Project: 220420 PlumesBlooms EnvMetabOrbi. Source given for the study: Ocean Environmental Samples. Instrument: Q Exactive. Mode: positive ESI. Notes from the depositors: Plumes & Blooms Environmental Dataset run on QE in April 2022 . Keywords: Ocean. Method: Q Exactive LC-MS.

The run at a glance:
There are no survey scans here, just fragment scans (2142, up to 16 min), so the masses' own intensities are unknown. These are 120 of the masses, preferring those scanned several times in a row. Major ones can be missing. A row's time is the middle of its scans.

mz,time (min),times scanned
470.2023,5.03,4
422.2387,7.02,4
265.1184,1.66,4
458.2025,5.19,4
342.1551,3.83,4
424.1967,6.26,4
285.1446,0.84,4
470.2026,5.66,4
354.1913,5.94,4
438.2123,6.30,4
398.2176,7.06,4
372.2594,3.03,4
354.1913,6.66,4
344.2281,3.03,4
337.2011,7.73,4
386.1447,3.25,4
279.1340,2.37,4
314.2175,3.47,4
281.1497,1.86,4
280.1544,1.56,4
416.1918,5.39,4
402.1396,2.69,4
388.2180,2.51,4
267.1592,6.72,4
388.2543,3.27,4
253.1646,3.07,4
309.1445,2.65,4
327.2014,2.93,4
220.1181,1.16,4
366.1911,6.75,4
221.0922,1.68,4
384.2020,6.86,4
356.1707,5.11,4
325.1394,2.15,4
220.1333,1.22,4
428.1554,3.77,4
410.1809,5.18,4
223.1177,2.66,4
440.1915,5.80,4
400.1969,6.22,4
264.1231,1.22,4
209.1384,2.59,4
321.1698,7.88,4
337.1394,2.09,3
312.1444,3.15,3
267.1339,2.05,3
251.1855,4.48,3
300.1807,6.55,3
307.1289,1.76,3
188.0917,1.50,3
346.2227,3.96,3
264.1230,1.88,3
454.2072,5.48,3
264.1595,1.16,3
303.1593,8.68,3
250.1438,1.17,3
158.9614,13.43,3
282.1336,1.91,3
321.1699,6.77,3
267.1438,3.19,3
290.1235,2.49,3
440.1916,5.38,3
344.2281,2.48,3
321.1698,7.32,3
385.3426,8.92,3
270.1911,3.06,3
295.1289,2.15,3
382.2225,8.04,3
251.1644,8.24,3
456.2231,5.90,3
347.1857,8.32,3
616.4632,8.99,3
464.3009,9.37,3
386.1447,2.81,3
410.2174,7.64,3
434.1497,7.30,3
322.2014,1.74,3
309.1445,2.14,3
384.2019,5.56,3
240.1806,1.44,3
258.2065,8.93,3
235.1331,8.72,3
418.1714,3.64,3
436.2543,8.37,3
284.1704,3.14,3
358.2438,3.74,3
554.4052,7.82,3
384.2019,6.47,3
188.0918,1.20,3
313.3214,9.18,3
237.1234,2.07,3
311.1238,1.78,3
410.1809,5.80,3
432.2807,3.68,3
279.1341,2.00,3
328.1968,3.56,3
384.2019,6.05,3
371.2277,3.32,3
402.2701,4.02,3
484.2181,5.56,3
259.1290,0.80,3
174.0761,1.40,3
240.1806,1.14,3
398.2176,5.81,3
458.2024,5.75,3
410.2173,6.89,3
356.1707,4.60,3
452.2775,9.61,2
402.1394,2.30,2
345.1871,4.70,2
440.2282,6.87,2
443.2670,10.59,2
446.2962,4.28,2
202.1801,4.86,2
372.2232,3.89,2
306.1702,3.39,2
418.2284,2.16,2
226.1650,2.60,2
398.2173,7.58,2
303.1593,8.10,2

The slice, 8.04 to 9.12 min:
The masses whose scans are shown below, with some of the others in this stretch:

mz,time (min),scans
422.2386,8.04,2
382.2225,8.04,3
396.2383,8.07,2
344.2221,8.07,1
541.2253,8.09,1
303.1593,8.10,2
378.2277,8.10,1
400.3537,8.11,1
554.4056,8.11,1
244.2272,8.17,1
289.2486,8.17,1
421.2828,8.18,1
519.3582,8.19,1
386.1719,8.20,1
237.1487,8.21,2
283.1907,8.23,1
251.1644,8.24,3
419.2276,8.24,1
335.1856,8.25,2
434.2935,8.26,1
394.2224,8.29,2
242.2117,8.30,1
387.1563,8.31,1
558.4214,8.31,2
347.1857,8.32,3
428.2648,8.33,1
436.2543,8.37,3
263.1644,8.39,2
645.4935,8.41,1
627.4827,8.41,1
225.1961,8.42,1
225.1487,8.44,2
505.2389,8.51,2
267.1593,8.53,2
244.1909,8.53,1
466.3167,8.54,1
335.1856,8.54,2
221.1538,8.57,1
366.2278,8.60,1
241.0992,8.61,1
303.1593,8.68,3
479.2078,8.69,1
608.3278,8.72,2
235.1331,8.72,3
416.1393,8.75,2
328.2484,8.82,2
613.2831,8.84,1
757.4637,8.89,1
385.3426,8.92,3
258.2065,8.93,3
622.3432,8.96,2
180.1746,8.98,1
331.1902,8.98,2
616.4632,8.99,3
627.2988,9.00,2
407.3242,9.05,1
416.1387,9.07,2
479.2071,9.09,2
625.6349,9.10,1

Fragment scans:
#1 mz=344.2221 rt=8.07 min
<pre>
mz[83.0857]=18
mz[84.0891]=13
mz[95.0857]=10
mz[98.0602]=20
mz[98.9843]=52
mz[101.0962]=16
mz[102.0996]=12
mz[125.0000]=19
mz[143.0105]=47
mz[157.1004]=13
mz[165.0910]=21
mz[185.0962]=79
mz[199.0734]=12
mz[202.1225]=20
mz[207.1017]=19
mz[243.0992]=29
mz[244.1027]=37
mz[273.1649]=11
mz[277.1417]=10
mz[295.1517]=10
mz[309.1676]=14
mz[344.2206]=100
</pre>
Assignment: Likely formula C21H29NO3 ([M+H]+, ion C21H30NO3+). Confidence 0.76.

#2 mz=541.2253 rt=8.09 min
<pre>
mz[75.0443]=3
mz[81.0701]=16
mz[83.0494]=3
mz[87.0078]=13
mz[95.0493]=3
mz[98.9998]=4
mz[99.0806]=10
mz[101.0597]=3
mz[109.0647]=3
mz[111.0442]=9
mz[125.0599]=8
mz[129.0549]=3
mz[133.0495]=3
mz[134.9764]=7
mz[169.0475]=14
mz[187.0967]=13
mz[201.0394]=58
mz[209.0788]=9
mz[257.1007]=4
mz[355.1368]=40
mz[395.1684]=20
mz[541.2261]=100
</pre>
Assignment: Mass differences fit C6H10O4 to 395.1684. Fragments: 395.1684 C18H28NaO8+, 355.1368 C15H24NaO8+, 201.0394 C8H9O6+. Likely formula C24H38O12 ([M+Na]+, ion C24H38NaO12+). Confidence 0.87.

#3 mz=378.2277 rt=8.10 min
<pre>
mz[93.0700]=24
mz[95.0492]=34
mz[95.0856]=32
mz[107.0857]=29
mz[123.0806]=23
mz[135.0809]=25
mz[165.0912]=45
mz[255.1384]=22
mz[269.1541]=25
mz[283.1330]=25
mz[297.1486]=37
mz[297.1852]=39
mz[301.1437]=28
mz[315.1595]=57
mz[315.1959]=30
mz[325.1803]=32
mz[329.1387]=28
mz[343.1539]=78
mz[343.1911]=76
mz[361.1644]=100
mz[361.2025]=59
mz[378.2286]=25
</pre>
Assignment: Mass differences fit NH3 to 361.2025, H2O + NH3 to 343.1911. Likely formula C21H28O5 ([M+NH4]+, ion C21H32NO5+). Confidence 0.97.

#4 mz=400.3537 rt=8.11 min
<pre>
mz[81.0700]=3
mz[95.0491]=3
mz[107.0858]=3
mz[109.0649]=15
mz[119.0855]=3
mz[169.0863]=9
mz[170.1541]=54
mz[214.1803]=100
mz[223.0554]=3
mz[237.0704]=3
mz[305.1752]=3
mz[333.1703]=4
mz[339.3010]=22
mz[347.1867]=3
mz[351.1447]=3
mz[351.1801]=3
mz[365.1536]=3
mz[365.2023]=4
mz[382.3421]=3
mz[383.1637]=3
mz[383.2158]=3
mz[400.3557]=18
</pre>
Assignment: Likely formula C22H45N3O3 ([M+H]+, ion C22H46N3O3+). Confidence 0.79.
Chance of each structure for C22H45N3O3 [M+H]+: CCCCCCCC(=O)NCCN(CCO)CCNC(=O)CCCCCCC (0.25); not listed (0.75)

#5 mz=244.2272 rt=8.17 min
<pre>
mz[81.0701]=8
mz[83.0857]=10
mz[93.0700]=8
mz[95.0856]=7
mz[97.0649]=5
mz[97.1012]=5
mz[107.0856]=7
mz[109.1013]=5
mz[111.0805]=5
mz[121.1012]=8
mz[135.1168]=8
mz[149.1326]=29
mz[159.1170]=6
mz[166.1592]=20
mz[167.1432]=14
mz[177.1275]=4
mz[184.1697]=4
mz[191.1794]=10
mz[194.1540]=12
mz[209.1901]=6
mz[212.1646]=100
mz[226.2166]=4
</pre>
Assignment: Ion formula C14H30NO2+; adduct and structure open. Much of the strong signal is not assigned to this ion.

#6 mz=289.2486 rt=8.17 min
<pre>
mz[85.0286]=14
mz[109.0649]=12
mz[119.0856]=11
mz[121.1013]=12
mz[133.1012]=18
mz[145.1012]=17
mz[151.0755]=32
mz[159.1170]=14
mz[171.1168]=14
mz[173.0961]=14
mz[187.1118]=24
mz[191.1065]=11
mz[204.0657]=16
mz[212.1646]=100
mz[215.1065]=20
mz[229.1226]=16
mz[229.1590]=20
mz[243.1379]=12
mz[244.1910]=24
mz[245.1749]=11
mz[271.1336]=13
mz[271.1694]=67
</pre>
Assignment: Mass differences fit C2H7N to 244.1910. Tentative composition C15H33N2O3+.

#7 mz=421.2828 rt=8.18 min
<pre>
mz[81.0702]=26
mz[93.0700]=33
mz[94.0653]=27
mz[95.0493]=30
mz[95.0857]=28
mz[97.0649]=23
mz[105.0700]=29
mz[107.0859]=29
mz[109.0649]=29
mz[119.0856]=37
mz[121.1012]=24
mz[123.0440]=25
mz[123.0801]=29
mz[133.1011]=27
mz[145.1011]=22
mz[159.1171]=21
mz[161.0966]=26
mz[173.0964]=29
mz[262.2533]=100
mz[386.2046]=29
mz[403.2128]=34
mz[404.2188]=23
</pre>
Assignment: Likely formula C20H41N2O5P ([M+H]+, ion C20H42N2O5P+). Confidence 0.91. Likely class: Organic phosphoric acids and derivatives. This scan alone may not settle the call.
Chance of each structure for C20H41N2O5P [M+H]+: CCCCCCCCCC=CCCC=CC(O)C(N)COP(=O)(O)OCCN (in silico) (0.14); not listed (0.86)

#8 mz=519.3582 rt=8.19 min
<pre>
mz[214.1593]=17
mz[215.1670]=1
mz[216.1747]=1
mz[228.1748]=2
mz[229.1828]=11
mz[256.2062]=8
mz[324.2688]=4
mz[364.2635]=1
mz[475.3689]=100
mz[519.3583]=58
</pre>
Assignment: Mass differences fit CO2 to 475.3689. Fragment formulas: 475.3689 C32H47N2O+, 256.2062 C18H26N+, 214.1593 C15H20N+. Likely formula C33H46N2O3 ([M+H]+, ion C33H47N2O3+). Confidence 0.73.

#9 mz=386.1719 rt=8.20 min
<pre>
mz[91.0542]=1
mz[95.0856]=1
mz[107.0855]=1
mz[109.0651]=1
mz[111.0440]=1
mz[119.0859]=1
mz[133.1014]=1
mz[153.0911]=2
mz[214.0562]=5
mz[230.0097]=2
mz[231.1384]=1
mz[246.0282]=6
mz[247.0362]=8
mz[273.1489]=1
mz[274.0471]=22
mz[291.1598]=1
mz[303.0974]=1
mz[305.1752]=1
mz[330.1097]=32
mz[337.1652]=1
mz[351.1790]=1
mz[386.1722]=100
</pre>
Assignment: Mass differences fit C4H8 to 330.1097. Tentative composition C21H28N3S2+. Confidence 0.59.

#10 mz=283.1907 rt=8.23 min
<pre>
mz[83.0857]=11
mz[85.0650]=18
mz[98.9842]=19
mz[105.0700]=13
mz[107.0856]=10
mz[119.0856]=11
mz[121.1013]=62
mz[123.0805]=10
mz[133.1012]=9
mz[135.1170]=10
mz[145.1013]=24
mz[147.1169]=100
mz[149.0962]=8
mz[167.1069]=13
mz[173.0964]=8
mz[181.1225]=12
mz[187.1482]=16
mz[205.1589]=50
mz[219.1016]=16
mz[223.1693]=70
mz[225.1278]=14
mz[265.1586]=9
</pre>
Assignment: Mass differences fit C2H4O2 to 223.1693. Likely formula C16H26O4 ([M+H]+, ion C16H27O4+). Confidence 0.89.

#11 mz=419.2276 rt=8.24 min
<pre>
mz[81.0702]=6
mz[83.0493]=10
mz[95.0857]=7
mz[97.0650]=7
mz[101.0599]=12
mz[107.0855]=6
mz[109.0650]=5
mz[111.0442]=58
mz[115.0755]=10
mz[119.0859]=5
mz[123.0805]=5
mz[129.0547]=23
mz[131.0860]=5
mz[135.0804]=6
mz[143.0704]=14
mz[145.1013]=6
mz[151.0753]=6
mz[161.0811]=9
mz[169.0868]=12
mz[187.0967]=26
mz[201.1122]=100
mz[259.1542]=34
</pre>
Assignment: Peaks explained: 259.1542 C13H23O5+, 201.1122 C10H17O4+, 187.0967 C9H15O4+, 111.0442 C6H7O2+. Likely (AA-BD)2 linear, O=C(O)CCCCC(=O)OCCCCOC(=O)CCCCC(=O)OCCCCO or a close isomer (C20H34O9, [M+H]+). Confidence 0.81.

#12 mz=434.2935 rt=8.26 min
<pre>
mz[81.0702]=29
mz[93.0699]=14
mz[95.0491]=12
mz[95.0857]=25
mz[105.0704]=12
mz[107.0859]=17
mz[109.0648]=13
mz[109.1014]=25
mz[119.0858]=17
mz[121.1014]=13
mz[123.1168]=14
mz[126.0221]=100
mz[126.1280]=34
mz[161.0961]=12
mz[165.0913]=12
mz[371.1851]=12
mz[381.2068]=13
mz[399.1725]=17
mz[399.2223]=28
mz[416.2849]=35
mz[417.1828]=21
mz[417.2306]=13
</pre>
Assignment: Low-mass fragments fit 126.1280 C8H16N+, 119.0858 C9H11+, 109.1014 C8H13+, 95.0857 C7H11+, 81.0702 C6H9+.

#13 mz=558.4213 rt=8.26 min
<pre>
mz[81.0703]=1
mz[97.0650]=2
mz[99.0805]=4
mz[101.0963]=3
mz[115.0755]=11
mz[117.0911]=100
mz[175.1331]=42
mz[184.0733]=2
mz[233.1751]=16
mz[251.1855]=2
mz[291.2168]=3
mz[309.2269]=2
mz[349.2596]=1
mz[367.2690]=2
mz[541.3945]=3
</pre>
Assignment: Fragment formulas: 233.1751 C12H25O4+, 175.1331 C9H19O3+, 117.0911 C6H13O2+, 115.0755 C6H11O2+. Tentatively PPG (9), CC(O)COC(C)COC(C)COC(C)COC(C)COC(C)COC(C)COC(C)COC(C)CO (C27H56O10, [M+NH4]+). Confidence 0.67.
Chance of each structure for C27H56O10 [M+NH4]+: PPG (9), CC(O)COC(C)COC(C)COC(C)COC(C)COC(C)COC(C)COC(C)COC(C)CO (0.67); not listed (0.33)

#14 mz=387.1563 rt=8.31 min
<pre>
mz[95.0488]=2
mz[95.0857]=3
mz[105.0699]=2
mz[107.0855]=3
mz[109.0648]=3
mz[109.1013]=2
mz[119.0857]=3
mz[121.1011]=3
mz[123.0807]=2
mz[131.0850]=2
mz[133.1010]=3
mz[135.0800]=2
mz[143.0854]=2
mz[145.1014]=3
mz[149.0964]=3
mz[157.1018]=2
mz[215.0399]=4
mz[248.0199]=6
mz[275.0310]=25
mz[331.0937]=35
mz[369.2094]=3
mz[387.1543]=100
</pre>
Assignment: Mass differences fit C4H8 to 331.0937. Low-mass fragments fit 133.1010 C10H13+, 119.0857 C9H11+, 109.0648 C7H9O+, 107.0855 C8H11+, 95.0857 C7H11+. Formula candidates: C21H27N2OS2+ 0.49.

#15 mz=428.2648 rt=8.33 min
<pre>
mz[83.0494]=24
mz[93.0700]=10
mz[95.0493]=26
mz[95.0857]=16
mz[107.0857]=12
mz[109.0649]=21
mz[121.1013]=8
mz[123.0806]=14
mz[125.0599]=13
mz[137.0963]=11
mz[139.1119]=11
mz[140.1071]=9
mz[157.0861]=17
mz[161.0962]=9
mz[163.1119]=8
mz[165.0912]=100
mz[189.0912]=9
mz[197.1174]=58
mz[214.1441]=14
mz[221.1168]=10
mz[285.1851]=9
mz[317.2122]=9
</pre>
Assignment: Assigned product ions: 197.1174 C11H17O3+, 165.0912 C10H13O2+, 157.0861 C8H13O3+, 109.0649 C7H9O+, 95.0493 C6H7O+, 83.0494 C5H7O+. Likely formula C22H37NO7 ([M+H]+, ion C22H38NO7+). Confidence 0.89.

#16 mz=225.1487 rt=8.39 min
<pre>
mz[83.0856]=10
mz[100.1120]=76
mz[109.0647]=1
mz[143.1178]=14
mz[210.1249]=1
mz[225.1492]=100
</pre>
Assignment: Ion formula C13H21O3+; adduct and structure open. This scan alone may not settle the call.

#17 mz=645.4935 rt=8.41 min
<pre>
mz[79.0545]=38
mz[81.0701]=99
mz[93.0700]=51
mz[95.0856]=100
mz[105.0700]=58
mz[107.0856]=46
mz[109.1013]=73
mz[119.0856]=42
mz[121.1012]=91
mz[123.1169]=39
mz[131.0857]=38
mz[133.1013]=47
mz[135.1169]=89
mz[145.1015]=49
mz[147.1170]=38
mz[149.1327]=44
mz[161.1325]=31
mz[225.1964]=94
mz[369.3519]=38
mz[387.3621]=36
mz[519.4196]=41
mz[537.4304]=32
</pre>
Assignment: Tentative composition C36H69O9+. Another ion of the same compound would help confirm this. Confidence 0.74.

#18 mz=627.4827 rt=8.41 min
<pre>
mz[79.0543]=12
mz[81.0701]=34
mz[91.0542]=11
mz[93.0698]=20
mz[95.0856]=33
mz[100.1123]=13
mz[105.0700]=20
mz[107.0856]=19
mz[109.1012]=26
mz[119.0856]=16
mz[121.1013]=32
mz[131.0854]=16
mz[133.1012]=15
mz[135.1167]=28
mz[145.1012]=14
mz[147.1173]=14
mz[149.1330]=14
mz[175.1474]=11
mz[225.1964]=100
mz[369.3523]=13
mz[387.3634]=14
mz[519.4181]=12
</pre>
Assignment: Likely formula C36H66O8 ([M+H]+, ion C36H67O8+). This scan alone may not settle the call. Confidence 0.78.

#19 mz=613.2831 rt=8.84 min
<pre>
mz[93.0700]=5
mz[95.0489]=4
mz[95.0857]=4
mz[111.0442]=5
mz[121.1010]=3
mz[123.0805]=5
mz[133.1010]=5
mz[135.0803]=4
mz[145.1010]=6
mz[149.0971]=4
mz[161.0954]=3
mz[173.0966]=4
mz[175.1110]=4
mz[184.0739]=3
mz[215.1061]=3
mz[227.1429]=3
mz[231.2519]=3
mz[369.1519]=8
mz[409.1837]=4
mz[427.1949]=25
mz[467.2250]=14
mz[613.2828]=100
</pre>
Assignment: Mass differences fit C6H10O4 to 467.2250. Likely formula C28H46O13 ([M+Na]+, ion C28H46NaO13+). Another ion of the same compound would help confirm this. Confidence 0.90.

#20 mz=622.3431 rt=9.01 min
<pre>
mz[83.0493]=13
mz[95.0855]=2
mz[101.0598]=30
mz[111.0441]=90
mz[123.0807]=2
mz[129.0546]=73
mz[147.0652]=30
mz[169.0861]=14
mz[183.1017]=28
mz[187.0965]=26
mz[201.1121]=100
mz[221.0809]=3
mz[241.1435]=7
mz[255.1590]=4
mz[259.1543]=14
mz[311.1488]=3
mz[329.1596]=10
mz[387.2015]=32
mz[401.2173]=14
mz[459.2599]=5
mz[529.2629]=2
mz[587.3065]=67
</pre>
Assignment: Fragment formulas: 587.3065 C29H47O12+, 387.2015 C19H31O8+, 201.1121 C10H17O4+, 147.0652 C6H11O4+, 129.0546 C6H9O3+, 111.0441 C6H7O2+. Likely formula C29H48O13 ([M+NH4]+, ion C29H52NO13+). Confidence 0.99.

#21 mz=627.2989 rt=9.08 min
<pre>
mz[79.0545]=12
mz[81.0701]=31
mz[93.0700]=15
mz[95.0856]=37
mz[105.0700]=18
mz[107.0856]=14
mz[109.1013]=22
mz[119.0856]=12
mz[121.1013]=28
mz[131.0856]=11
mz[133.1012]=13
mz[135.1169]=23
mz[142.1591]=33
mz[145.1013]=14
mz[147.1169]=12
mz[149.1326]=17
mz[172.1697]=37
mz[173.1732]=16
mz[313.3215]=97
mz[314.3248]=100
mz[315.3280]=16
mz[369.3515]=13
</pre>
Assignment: Comes out with scan 20, and together they fit one molecule, C29H48O13, as [M+NH4]+ there and [M+Na]+ here. The ion is then C29H48NaO13+.

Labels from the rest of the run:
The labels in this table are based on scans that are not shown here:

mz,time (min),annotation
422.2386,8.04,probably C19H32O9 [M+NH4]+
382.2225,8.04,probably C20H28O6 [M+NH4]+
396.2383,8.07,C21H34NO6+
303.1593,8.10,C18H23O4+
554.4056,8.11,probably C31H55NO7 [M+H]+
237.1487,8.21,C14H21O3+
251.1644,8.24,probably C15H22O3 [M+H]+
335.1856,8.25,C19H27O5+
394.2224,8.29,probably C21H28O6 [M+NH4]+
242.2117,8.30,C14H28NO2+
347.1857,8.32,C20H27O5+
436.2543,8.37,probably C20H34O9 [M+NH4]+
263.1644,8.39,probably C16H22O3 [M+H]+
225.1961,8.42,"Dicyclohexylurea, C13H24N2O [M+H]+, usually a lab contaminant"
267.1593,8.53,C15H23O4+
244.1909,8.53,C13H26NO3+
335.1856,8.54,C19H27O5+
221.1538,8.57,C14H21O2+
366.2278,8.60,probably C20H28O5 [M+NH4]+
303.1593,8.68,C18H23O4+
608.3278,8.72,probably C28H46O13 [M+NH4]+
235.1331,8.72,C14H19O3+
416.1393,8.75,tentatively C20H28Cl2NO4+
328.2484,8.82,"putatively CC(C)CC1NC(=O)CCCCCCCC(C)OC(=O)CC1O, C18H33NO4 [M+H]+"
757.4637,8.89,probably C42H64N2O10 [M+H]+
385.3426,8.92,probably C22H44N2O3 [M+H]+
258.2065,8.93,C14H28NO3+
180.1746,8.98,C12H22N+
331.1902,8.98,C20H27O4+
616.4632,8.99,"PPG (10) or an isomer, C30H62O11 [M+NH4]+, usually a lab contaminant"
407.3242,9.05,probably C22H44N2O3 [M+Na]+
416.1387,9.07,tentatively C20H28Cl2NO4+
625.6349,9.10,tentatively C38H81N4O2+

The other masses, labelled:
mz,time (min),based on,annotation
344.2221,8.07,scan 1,probably C21H29NO3 [M+H]+
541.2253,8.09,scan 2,probably C24H38O12 [M+Na]+
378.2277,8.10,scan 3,probably C21H28O5 [M+NH4]+
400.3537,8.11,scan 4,probably C22H45N3O3 [M+H]+
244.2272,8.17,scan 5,probably C14H30NO2+ (the spectrum may be mixed)
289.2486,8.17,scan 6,tentatively C15H33N2O3+
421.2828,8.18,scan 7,probably C20H41N2O5P [M+H]+
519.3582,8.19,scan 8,probably C33H46N2O3 [M+H]+
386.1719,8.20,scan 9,tentatively C21H28N3S2+
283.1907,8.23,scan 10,probably C16H26O4 [M+H]+
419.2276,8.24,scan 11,"likely (AA-BD)2 linear or an isomer, C20H34O9 [M+H]+, usually a lab contaminant"
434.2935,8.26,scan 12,no label
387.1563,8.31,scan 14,no label
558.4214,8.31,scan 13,"tentatively PPG (9), C27H56O10 [M+NH4]+, usually a lab contaminant"
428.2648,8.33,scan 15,probably C22H37NO7 [M+H]+
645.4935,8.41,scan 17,tentatively C36H69O9+
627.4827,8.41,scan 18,probably C36H66O8 [M+H]+
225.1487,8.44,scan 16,probably C13H21O3+
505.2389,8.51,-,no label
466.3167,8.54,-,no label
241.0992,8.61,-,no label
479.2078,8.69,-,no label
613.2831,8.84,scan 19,probably C28H46O13 [M+Na]+
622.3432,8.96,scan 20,probably C29H48O13 [M+NH4]+
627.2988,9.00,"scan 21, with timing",probably [M+Na]+ of the molecule that gives 622.3432 (C29H48O13)
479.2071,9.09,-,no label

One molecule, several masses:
- At 8.96 min, 2 masses probably come from one molecule, C29H48O13: 622.3432 [M+NH4]+ and 627.2988 [M+Na]+.